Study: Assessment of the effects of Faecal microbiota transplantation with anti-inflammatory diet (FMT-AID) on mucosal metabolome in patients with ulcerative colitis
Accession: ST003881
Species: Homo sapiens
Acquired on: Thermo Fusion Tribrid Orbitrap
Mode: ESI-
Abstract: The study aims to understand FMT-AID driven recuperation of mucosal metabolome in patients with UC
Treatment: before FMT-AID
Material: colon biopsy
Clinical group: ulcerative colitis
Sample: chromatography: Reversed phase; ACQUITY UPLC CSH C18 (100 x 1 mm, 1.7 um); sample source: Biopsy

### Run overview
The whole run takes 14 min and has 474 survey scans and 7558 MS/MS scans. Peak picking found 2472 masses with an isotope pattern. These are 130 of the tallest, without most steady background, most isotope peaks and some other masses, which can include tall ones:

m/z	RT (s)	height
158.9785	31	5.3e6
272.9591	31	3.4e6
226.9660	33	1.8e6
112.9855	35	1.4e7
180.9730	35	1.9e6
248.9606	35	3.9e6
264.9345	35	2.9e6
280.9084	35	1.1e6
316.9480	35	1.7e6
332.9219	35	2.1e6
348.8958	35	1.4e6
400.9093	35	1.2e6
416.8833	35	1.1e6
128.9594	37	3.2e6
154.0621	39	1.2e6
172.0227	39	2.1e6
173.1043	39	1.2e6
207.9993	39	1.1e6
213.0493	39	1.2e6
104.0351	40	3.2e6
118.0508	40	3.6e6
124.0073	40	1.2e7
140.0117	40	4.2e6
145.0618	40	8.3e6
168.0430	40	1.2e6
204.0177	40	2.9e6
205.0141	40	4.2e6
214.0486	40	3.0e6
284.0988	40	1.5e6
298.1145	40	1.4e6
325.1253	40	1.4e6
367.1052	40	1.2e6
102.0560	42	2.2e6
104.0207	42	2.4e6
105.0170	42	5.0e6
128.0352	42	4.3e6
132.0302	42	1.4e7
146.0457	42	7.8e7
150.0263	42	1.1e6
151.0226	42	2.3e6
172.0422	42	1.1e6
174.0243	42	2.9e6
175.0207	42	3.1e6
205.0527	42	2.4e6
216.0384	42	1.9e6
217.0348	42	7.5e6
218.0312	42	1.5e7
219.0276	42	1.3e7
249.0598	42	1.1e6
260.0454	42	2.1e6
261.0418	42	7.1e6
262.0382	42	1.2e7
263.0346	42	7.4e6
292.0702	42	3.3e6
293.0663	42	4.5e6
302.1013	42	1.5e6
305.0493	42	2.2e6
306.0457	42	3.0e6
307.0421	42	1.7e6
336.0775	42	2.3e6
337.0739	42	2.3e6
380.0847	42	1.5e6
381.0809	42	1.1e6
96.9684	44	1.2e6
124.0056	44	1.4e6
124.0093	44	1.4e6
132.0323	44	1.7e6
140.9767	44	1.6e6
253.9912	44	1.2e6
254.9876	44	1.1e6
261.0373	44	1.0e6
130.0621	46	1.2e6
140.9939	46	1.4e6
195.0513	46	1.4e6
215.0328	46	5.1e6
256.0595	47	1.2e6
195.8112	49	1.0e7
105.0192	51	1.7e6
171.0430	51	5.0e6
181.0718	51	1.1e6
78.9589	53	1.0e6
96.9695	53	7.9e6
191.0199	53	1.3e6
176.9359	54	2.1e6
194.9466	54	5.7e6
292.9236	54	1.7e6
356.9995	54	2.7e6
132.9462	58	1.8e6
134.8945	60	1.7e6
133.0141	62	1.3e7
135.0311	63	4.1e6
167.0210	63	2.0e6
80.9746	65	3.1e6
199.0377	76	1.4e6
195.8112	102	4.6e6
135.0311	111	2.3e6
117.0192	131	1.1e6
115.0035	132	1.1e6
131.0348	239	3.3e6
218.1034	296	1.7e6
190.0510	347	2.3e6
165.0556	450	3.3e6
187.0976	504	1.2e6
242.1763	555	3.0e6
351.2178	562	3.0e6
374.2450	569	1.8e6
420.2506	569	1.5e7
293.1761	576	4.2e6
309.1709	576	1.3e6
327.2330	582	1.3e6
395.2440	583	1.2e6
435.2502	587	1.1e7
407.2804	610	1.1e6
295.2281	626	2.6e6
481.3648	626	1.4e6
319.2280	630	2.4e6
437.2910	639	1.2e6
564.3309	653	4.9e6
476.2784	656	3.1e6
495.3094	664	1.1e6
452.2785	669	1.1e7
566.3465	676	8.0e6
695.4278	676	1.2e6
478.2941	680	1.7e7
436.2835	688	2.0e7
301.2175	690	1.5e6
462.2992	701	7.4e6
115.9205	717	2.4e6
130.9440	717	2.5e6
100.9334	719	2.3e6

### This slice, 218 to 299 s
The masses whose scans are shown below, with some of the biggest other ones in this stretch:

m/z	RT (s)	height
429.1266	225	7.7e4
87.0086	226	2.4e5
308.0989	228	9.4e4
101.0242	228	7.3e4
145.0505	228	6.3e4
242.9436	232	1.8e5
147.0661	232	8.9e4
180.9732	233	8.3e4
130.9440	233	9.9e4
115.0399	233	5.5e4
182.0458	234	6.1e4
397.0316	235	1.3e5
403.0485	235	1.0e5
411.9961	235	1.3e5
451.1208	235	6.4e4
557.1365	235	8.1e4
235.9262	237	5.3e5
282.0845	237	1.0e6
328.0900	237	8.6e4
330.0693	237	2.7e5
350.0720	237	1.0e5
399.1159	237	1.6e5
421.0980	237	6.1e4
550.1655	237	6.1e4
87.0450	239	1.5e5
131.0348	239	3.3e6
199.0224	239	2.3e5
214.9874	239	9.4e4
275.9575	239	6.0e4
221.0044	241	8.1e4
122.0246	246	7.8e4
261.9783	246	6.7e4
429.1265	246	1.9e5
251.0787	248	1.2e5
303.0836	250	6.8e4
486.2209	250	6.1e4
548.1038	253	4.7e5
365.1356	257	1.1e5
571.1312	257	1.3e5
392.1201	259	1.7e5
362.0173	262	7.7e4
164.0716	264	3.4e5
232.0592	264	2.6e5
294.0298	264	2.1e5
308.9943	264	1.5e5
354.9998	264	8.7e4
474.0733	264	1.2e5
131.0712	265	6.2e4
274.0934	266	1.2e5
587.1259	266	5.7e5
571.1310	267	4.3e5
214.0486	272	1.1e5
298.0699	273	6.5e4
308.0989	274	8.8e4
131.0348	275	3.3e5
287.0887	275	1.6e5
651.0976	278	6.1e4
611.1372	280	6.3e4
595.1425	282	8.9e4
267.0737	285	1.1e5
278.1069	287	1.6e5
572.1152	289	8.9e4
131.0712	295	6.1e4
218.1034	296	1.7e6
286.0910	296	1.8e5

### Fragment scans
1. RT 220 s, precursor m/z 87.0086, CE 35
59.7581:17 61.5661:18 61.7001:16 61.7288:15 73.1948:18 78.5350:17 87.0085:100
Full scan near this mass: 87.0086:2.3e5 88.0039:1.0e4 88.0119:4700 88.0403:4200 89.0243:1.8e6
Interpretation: Ion formula C3H3O3-; adduct and structure open. Possibly formed in the source. Much of the strong signal is not assigned to this ion.

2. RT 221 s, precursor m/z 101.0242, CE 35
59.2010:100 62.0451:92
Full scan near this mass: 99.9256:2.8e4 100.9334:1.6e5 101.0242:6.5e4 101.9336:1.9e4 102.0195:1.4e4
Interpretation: Ion formula C4H5O3-; adduct and structure open. This scan alone may not settle the call. Much of the strong signal is not assigned to this ion. The spectrum may be mixed.

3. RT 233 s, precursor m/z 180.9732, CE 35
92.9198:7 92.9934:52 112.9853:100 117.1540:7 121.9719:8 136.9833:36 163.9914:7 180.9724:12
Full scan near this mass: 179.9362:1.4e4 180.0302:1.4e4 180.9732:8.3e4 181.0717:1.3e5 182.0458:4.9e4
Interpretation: [M-H+HCOONa]- of C2HF3O2, probably Trifluoroacetic acid, O=C(O)C(F)(F)F. This ion alone may not settle the call. The spectrum may be mixed.
Assigned peaks: 180.9724 C3HF3NaO4- (precursor) | 136.9833 C2HF3NaO2- loss of CO2 | 112.9853 C2F3O2- loss of CHNaO2

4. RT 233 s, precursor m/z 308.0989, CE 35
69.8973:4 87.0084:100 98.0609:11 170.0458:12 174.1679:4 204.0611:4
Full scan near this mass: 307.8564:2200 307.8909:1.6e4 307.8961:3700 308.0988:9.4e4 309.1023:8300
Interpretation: [M-H]- of C11H19NO9; best candidate, uncertain: N-acetylneuraminate, CC(=O)NC1C(O)CC(O)(C(=O)O)OC1C(O)C(O)CO.
Ranked candidates for C11H19NO9 [M-H]-: N-acetylneuraminate, CC(=O)NC1C(O)CC(O)(C(=O)O)OC1C(O)C(O)CO (53%) | Aceneuramic acid, CC(=O)NC(C(O)CC(=O)C(=O)O)C(O)C(O)C(O)CO (8%) | not listed (39%)
Assigned peaks: 170.0458 C7H8NO4- | 98.0609 C5H8NO- | 87.0084 C3H3O3-

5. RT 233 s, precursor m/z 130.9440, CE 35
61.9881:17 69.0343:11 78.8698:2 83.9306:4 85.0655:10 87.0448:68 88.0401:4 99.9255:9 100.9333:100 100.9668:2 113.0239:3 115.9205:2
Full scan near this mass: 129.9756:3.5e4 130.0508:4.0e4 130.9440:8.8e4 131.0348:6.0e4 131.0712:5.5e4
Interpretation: Likely inorganic or metal-containing ion. This scan alone may not settle the call. The spectrum may be mixed.

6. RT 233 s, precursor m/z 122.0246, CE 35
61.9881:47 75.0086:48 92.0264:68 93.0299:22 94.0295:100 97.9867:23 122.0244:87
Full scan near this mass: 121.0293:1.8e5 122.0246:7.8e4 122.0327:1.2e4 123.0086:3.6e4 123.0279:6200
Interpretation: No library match. No confident formula. Precursor loses CO to 94.0295.

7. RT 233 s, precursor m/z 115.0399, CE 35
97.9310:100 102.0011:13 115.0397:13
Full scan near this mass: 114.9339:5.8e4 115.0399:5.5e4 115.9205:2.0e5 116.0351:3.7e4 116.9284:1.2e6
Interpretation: Ion formula C5H7O3-; adduct and structure open. Possibly formed in the source. Much of the strong signal is not assigned to this ion. The spectrum may be mixed.

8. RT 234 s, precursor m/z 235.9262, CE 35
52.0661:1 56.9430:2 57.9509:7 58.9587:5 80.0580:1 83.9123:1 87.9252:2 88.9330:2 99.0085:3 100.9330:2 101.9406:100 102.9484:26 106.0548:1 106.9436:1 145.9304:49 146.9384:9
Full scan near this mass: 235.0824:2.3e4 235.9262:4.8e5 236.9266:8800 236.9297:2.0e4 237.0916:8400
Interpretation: Likely inorganic or metal-containing ion.

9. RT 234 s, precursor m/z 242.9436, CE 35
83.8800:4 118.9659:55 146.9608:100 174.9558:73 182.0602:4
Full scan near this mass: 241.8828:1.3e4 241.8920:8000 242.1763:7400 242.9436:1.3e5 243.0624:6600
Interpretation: Likely inorganic or metal-containing ion. This scan alone may not settle the call.

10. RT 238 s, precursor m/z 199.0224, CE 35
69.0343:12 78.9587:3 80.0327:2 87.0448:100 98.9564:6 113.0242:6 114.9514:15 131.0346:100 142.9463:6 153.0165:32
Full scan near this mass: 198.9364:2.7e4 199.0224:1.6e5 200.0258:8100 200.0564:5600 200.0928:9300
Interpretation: Ion formula C6H8NaO6-; adduct and structure open. This ion alone may not settle the call.
Assigned peaks: 153.0165 C5H6NaO4- loss of CH2O2 | 131.0346 C5H7O4- loss of CHNaO2 | 113.0242 C5H5O3- loss of CH3NaO3 | 87.0448 C4H7O2- | 69.0343 C4H5O-

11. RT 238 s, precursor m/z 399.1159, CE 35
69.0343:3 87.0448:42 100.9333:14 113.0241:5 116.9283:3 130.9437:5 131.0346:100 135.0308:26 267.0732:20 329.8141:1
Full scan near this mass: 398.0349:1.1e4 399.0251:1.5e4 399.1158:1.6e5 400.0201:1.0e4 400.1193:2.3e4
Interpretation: Ion C15H19N4O9-; neutral C15H20N4O9, RDBE 8; structure open.
Assigned peaks: 267.0732 C10H11N4O5- | 135.0308 C5H3N4O- | 131.0346 C5H7O4- | 113.0241 C5H5O3- | 87.0448 C4H7O2-

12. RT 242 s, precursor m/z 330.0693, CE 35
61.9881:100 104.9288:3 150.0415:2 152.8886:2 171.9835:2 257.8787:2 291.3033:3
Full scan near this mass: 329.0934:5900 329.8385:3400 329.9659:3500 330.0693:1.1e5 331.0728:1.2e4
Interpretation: Precursor ion composition C10H12N5O8-; no structure assigned.

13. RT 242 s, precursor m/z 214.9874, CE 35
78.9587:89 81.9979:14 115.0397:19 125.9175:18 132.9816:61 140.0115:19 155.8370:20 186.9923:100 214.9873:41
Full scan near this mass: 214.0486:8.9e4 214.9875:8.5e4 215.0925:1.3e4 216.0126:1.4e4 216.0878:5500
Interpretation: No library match. No confident formula. Precursor loses CO to 186.9923.

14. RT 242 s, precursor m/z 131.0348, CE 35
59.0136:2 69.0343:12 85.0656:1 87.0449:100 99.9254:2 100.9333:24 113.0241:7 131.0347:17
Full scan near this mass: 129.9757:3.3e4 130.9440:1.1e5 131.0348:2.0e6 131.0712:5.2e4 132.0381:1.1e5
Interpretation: Ion formula C5H7O4-; adduct and structure open.
Assigned peaks: 131.0347 C5H7O4- (precursor) | 113.0241 C5H5O3- loss of H2O | 87.0449 C4H7O2- loss of CO2 | 69.0343 C4H5O- loss of CH2O3

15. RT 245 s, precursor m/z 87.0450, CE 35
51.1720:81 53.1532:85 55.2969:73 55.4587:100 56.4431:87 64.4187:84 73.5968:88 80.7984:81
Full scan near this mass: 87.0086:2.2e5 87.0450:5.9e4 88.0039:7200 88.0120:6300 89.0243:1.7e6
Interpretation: Appears at about the same time as scan 10, which has this ion among its fragments, so it may be a piece broken off in the ion source. From this scan alone: Ion formula C4H7O2-; adduct and structure open. Possibly formed in the source. Much of the strong signal is not assigned to this ion. The spectrum may be mixed.

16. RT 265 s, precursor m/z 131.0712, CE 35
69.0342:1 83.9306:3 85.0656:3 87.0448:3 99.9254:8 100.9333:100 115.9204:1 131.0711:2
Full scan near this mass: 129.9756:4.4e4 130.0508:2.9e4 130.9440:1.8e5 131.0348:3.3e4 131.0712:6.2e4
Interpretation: Likely inorganic or metal-containing ion. The spectrum may be mixed.

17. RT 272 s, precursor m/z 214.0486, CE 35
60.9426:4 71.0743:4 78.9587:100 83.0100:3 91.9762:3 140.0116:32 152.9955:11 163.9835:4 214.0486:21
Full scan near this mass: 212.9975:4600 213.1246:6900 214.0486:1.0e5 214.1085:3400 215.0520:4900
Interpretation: Ion formula C5H13NO6P-; adduct and structure open.
Assigned peaks: 214.0486 C5H13NO6P- (precursor) | 152.9955 C3H6O5P- loss of C2H7NO | 140.0116 C2H7NO4P- loss of C3H6O2 | 78.9587 O3P-

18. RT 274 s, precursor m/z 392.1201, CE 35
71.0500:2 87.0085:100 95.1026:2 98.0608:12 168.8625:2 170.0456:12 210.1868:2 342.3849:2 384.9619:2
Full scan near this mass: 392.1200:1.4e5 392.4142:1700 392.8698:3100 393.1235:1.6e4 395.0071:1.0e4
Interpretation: Ion C15H22NO11-, likely [M-H]- of C15H23NO11; structure open.
Ranked candidates for C15H23NO11 [M-H]-: CC(=O)NC1C(O)CC(O)(C(=O)O)OC1C(O)C(COC(C)=O)OC(C)=O (18%) | CC(=O)NC1C(O)CC(O)(C(=O)O)OC1C(OC(C)=O)C(O)COC(C)=O (12%) | CC(=O)NC(C(O)CC(=O)C(=O)O)C(O)C(OC(C)=O)C(O)COC(C)=O (3%) | not listed (67%)
Assigned peaks: 170.0456 C7H8NO4- | 98.0608 C5H8NO- | 87.0085 C3H3O3-

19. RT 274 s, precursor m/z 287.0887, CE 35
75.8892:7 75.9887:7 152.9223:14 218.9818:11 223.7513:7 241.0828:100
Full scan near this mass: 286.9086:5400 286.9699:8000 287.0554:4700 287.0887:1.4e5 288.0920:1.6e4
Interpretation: Ion formula C11H15N2O7-; adduct and structure open.
Assigned peaks: 241.0828 C10H13N2O5- loss of CH2O2

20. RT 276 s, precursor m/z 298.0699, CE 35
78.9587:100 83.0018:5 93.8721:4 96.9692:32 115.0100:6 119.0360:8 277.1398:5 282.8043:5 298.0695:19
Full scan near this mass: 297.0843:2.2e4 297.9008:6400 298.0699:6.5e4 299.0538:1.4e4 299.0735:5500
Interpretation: Ion C9H17NO8P-, likely [M-H]- of C9H18NO8P; structure open.
Ranked candidates for C9H18NO8P [M-H]-: Phosphopantothenic acid, CC(C)(COP(=O)(O)O)C(O)C(=O)NCCC(=O)O (16%) | not listed (84%)
Assigned peaks: 298.0695 C9H17NO8P- (precursor) | 96.9692 H2O4P- | 78.9587 O3P-

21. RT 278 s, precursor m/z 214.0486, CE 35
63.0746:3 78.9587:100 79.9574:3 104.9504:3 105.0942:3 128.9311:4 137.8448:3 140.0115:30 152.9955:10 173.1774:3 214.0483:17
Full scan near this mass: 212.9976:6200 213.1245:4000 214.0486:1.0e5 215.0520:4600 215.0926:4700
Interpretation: Ion formula C5H13NO6P-; adduct and structure open.
Assigned peaks: 214.0483 C5H13NO6P- (precursor) | 152.9955 C3H6O5P- loss of C2H7NO | 140.0115 C2H7NO4P- loss of C3H6O2 | 78.9587 O3P-

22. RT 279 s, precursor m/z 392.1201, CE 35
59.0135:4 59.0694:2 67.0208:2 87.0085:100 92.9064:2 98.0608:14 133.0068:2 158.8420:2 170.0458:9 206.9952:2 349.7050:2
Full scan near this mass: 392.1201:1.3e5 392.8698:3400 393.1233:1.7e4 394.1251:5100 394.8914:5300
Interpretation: Ion C15H22NO11-, likely [M-H]- of C15H23NO11; structure open. Likely class: Organooxygen compounds.
Ranked candidates for C15H23NO11 [M-H]-: CC(=O)NC1C(O)CC(O)(C(=O)O)OC1C(O)C(COC(C)=O)OC(C)=O (18%) | CC(=O)NC1C(O)CC(O)(C(=O)O)OC1C(OC(C)=O)C(O)COC(C)=O (12%) | CC(=O)NC(C(O)CC(=O)C(=O)O)C(O)C(OC(C)=O)C(O)COC(C)=O (3%) | not listed (67%)
Assigned peaks: 170.0458 C7H8NO4- | 98.0608 C5H8NO- | 87.0085 C3H3O3-

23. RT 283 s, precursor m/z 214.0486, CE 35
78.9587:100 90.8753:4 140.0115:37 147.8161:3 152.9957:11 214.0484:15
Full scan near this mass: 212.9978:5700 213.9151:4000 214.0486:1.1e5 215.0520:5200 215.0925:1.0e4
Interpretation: Ion formula C5H13NO6P-; adduct and structure open.
Assigned peaks: 214.0484 C5H13NO6P- (precursor) | 152.9957 C3H6O5P- loss of C2H7NO | 140.0115 C2H7NO4P- loss of C3H6O2 | 78.9587 O3P-

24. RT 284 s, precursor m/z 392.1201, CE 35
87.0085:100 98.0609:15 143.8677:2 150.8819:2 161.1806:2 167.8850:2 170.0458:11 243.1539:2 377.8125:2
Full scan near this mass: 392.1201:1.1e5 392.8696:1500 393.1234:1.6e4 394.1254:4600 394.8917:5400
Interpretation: Ion C15H22NO11-, likely [M-H]- of C15H23NO11; structure open.
Ranked candidates for C15H23NO11 [M-H]-: CC(=O)NC1C(O)CC(O)(C(=O)O)OC1C(O)C(COC(C)=O)OC(C)=O (18%) | CC(=O)NC1C(O)CC(O)(C(=O)O)OC1C(OC(C)=O)C(O)COC(C)=O (12%) | CC(=O)NC(C(O)CC(=O)C(=O)O)C(O)C(OC(C)=O)C(O)COC(C)=O (3%) | not listed (67%)
Assigned peaks: 170.0458 C7H8NO4- | 98.0609 C5H8NO- | 87.0085 C3H3O3-

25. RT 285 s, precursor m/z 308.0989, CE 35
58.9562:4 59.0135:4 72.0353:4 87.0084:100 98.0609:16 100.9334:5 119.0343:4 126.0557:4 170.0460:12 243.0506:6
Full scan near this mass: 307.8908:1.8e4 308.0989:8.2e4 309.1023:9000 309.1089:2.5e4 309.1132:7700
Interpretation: C11H19NO9, seen as [M-H]-. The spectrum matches N-acetylneuraminate, C(C)(=O)NC1C(O)CC(O)(C(=O)O)OC1C(O)C(O)CO (MSI level 2). Could also be Aceneuramic acid (CC(=O)NC(C(O)CC(=O)C(=O)O)C(O)C(O)C(O)CO).
Assigned peaks: 170.0460 C7H8NO4- | 126.0557 C6H8NO2- | 119.0343 C4H7O4- | 98.0609 C5H8NO- | 87.0084 C3H3O3- | 59.0135 C2H3O2-

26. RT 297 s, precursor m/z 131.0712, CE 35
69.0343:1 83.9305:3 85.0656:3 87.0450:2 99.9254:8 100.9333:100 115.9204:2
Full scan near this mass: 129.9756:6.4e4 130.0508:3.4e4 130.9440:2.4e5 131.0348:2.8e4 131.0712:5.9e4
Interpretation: Likely inorganic or metal-containing ion. The spectrum may be mixed.

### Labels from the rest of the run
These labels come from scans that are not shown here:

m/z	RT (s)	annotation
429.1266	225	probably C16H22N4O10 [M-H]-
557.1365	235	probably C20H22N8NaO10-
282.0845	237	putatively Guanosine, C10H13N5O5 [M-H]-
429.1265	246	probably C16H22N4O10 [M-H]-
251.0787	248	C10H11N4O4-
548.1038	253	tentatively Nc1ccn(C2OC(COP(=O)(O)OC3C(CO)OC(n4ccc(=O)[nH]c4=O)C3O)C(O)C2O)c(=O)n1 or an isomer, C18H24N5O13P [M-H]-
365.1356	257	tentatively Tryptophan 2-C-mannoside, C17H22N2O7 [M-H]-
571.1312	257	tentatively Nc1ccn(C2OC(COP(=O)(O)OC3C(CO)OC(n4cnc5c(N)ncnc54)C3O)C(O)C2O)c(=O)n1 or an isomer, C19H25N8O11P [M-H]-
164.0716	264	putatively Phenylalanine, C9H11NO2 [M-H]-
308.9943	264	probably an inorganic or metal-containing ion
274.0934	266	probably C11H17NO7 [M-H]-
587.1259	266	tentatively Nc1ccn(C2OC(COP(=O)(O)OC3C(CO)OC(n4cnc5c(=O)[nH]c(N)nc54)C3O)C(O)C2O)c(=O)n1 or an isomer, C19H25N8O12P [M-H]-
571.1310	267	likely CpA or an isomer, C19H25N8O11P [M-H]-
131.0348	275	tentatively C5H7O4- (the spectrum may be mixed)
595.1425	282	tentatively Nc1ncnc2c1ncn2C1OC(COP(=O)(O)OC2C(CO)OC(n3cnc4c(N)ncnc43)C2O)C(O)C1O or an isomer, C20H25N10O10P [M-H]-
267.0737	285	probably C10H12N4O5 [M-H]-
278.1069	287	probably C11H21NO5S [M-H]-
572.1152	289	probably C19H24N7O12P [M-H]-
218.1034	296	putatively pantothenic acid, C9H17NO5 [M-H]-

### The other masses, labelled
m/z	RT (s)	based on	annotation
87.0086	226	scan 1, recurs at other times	probably C3H3O3- (the spectrum may be mixed) (perhaps background, or a peak's tail)
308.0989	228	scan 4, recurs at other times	tentatively N-acetylneuraminate, C11H19NO9 [M-H]- (perhaps background, or a peak's tail)
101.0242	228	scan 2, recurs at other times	probably C4H5O3- (the spectrum may be mixed) (perhaps background, or a peak's tail)
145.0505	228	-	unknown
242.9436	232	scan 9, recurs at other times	probably an inorganic or metal-containing ion (perhaps background, or a peak's tail)
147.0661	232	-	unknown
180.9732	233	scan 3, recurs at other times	likely Trifluoroacetic acid, C2HF3O2 [M-H+HCOONa]- (the spectrum may be mixed), usually a lab contaminant (perhaps background, or a peak's tail)
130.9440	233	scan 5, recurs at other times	probably an inorganic or metal-containing ion (perhaps background, or a peak's tail)
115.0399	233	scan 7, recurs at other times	probably C5H7O3- (the spectrum may be mixed) (perhaps background, or a peak's tail)
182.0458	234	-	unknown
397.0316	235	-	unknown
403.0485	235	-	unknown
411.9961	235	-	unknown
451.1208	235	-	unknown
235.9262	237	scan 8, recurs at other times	probably an inorganic or metal-containing ion (perhaps background, or a peak's tail)
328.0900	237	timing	probably [M+HCOO]- of the molecule that gives 282.0845 (putatively Guanosine)
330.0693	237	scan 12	C10H12N5O8-
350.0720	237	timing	probably [M-H+HCOONa]- of the molecule that gives 282.0845 (putatively Guanosine)
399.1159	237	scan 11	C15H19N4O9-
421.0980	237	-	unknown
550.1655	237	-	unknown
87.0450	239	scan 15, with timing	C4H7O2-, probably an in-source fragment of the molecule that gives 131.0348 (C5H7O4-)
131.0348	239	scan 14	C5H7O4-
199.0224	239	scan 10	probably C6H8NaO6-
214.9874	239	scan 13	unknown
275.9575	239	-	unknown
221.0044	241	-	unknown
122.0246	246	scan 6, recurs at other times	unknown (perhaps background, or a peak's tail)
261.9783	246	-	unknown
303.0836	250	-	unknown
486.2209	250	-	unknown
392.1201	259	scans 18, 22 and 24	probably C15H23NO11 [M-H]-
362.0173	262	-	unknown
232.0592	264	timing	probably [M-H+HCOONa]- of the molecule that gives 164.0716 (putatively Phenylalanine)
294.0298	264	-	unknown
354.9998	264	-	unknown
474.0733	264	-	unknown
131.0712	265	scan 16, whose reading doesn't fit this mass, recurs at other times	unknown (perhaps background, or a peak's tail)
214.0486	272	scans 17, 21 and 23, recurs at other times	C5H13NO6P- (perhaps background, or a peak's tail)
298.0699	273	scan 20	probably C9H18NO8P [M-H]-
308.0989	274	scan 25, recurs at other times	putatively N-acetylneuraminate or an isomer, C11H19NO9 [M-H]- (perhaps background, or a peak's tail)
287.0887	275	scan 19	C11H15N2O7-
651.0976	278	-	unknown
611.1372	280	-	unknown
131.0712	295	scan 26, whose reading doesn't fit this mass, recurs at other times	unknown (perhaps background, or a peak's tail)
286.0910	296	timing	probably [M-H+HCOONa]- of the molecule that gives 218.1034 (putatively pantothenic acid)

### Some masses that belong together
- At 237 s, 3 masses probably come from one molecule, putatively Guanosine (C10H13N5O5): 282.0845 [M-H]-, 328.0900 [M+HCOO]- and 350.0720 [M-H+HCOONa]-.
- At 264 s, 2 masses probably come from one molecule, putatively Phenylalanine (C9H11NO2): 164.0716 [M-H]- and 232.0592 [M-H+HCOONa]-.
- At 296 s, 2 masses probably come from one molecule, putatively pantothenic acid (C9H17NO5): 218.1034 [M-H]- and 286.0910 [M-H+HCOONa]-.